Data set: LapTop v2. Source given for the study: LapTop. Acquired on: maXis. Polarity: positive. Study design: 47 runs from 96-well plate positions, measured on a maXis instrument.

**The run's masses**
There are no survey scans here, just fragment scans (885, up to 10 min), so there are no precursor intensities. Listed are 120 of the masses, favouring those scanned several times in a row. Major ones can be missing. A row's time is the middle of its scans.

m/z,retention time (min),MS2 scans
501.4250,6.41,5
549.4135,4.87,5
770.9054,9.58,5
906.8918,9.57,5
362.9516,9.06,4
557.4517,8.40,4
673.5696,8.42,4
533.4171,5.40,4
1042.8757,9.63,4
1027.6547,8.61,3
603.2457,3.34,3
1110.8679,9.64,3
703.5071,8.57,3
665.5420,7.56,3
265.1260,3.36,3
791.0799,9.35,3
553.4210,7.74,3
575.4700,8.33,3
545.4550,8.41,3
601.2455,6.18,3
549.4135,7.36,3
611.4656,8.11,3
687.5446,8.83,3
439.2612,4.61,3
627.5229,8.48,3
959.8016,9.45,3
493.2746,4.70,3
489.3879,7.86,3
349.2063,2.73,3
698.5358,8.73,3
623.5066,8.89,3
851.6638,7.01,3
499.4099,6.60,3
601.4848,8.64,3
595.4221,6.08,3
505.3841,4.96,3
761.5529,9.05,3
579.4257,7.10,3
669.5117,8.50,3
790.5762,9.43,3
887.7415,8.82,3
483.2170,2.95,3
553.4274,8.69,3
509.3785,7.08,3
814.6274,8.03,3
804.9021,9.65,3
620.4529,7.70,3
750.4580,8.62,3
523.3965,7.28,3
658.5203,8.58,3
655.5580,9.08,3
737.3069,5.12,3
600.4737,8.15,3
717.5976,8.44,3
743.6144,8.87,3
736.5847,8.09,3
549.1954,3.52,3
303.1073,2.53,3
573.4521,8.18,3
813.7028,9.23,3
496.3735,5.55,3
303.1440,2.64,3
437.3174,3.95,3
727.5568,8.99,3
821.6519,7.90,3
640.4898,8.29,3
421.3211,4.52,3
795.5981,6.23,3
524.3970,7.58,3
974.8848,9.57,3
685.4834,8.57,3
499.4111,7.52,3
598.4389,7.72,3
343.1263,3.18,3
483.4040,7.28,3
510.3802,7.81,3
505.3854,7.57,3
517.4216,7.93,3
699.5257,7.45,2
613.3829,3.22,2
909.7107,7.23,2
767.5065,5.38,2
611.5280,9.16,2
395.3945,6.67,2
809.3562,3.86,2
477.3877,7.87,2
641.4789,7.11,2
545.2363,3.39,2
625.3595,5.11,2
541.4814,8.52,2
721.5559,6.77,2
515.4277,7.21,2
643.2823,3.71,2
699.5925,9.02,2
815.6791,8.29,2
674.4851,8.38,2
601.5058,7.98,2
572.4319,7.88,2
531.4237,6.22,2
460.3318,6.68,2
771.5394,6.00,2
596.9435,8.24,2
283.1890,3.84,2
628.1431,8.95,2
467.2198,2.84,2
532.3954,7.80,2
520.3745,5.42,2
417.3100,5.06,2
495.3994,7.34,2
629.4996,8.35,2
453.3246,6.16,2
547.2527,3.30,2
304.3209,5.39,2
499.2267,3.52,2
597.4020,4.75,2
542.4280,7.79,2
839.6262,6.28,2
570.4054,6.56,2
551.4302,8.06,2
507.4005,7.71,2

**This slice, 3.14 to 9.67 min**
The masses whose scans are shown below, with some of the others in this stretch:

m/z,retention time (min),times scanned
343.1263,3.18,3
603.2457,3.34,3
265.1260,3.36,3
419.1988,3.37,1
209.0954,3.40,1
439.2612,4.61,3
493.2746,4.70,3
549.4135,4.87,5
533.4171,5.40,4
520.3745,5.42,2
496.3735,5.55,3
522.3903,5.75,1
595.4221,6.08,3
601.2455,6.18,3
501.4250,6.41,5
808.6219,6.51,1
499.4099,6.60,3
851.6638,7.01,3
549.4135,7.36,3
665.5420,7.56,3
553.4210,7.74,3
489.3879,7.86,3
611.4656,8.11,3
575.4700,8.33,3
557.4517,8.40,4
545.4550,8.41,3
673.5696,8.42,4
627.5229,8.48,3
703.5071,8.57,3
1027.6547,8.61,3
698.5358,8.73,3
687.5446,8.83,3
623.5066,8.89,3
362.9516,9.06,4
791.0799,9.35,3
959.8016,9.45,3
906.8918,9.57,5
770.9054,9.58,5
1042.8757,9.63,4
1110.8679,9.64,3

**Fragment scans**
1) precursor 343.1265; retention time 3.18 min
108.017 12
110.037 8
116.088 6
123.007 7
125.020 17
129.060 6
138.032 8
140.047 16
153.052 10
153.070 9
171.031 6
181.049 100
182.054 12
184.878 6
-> Best ion formula, uncertain: C18H19N2O5+. A better scan would help confirm this. Estimated probability 0.78.
Peaks:
- 181.049 C9H9O4+ (C9H10N2O lost)
- 153.070 C12H9+ (C6H10N2O5 lost)
- 140.047 C7H8O3+•

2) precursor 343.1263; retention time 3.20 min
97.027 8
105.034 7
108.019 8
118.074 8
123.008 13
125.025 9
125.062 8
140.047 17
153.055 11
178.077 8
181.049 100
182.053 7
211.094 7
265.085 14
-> Best ion formula, uncertain: C18H19N2O5+. A better scan would help confirm this. Estimated probability 0.76.
Peaks:
- 181.049 C9H9O4+ (C9H10N2O lost)
- 153.055 C8H9O3+ (C10H10N2O2 lost)
- 140.047 C7H8O3+•
- 105.034 C7H5O+

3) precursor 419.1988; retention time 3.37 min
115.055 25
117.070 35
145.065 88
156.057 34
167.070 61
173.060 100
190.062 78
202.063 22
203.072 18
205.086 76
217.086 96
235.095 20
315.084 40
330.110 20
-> Probably not a sample metabolite as such: calcium adduct ion, CaC17H35N2O7+. Estimated probability 0.56.

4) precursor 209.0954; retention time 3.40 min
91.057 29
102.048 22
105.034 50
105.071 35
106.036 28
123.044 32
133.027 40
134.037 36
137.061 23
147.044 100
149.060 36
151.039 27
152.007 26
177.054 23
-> Best ion formula, uncertain: C15H13O+. This spectrum alone may not be enough to confirm it. Some main peaks are unassigned, so the spectrum may be mixed.

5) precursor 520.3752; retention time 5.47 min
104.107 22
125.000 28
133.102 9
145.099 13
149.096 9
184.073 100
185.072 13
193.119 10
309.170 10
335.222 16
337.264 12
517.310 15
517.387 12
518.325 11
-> Best ion formula, uncertain: C27H55NO6P+. Estimated probability 0.60.
Peaks:
- 184.073 C5H15NO4P+
- 149.096 C10H13O+
- 133.102 C10H13+
- 125.000 C2H6O4P+
- 104.107 C5H14NO+

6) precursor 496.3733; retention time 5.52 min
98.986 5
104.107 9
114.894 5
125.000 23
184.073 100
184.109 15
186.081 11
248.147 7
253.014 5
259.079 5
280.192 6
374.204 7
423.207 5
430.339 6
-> Best ion formula, uncertain: C25H55NO6P+. Estimated probability 0.56. Likely class: Glycerophospholipids.
Peaks:
- 184.109 C6H19NO3P+
- 184.073 C5H15NO4P+
- 125.000 C2H6O4P+
- 104.107 C5H14NO+

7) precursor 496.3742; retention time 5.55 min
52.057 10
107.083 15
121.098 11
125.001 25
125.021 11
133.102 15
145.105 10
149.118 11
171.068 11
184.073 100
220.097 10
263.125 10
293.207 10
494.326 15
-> Best ion formula, uncertain: C25H55NO6P+. Estimated probability 0.54.
Peaks:
- 184.073 C5H15NO4P+
- 149.118 C7H17O3+
- 133.102 C10H13+

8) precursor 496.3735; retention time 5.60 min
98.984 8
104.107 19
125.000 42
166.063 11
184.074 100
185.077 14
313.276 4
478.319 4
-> Best ion formula, uncertain: C25H55NO6P+. Estimated probability 0.81. Likely class: Glycerophospholipids.
Peaks:
- 184.074 C5H15NO4P+
- 166.063 C5H13NO3P+
- 125.000 C2H6O4P+
- 104.107 C5H14NO+
- 98.984 H4O4P+

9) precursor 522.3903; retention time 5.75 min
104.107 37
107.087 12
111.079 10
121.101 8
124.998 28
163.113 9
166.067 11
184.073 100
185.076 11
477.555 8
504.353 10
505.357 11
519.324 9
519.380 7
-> Ion formula C27H57NO6P+; adduct and structure open. Estimated probability 0.95.
Structure candidates, most likely first:
- CCCCCCCCCCCCCCCCCCC(COP(=O)([O-])OCC[N+](C)(C)C)OC(C)=O as [M+H]+, p=0.20
- PC(O-18:1(9Z)/O-1:0), CCCCCCCCC=CCCCCCCCCOCC(COP(=O)([O-])OCC[N+](C)(C)C)OC as [M+H]+, p=0.07
- CCCCCCCCCCCCCCCCCC1COC(COP(=O)(O)OCC[N+](C)(C)C)CO1 as [M]+, p=0.04
- other, p=0.69
Peaks:
- 184.073 C5H15NO4P+
- 163.113 C11H15O+
- 121.101 C9H13+
- 104.107 C5H14NO+

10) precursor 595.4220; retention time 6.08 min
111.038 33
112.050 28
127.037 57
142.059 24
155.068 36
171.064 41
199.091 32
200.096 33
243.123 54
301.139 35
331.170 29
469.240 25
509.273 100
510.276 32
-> Best ion formula, uncertain: C34H59O8+.

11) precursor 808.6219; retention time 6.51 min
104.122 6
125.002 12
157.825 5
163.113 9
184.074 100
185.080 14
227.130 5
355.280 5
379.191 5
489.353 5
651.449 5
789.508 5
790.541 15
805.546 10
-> Best ion formula, uncertain: C47H87NO7P+.

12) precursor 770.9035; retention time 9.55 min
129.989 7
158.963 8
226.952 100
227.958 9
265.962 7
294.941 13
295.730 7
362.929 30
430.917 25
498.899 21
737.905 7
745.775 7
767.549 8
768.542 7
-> Probably not a sample metabolite as such: salt cluster ion, C12H22O20P2Na8K+. Estimated probability 0.59.

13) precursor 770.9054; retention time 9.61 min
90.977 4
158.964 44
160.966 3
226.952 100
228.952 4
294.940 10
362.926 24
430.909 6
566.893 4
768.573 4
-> Probably not a sample metabolite as such: salt cluster ion, C12H22O20P2Na8K+. Estimated probability 0.59.

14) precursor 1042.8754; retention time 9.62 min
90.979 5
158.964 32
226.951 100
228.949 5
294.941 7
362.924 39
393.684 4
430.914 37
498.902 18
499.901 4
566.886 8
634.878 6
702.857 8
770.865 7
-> Probably not a sample metabolite as such: salt cluster ion, C18H30O28S2Na9K2+. Estimated probability 0.53.

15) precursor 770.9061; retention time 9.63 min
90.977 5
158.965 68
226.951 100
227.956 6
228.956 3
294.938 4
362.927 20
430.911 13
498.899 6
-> Probably not a sample metabolite as such: salt cluster ion, C12H22O20P2Na8K+. Estimated probability 0.59.

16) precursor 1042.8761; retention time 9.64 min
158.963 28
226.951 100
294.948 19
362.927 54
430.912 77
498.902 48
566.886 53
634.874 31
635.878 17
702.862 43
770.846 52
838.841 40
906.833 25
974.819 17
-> Probably not a sample metabolite as such: salt cluster ion, C18H32O28P2Na9K2+. Estimated probability 0.57.

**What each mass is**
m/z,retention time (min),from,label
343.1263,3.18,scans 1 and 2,tentatively C18H19N2O5+
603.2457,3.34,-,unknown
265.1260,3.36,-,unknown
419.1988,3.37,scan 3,probably a calcium adduct ion
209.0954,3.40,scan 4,tentatively C15H13O+ (the spectrum may be mixed)
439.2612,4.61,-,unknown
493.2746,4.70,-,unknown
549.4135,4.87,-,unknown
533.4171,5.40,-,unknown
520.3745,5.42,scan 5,tentatively C27H55NO6P+
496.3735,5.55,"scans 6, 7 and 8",tentatively C25H55NO6P+
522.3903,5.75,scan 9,C27H57NO6P+
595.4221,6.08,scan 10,tentatively C34H59O8+
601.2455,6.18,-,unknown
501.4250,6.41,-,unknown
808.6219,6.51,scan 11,tentatively C47H87NO7P+
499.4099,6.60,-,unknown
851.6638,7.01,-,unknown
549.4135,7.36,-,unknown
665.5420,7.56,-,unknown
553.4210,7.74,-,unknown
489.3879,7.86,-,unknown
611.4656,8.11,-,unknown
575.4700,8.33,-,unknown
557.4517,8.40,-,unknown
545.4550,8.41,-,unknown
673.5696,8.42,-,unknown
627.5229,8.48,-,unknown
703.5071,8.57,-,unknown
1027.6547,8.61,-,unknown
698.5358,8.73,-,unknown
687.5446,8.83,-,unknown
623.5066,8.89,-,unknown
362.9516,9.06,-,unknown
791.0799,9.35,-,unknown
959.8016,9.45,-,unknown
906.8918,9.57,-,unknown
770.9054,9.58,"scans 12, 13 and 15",probably a salt cluster ion
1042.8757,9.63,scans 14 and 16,probably a salt cluster ion
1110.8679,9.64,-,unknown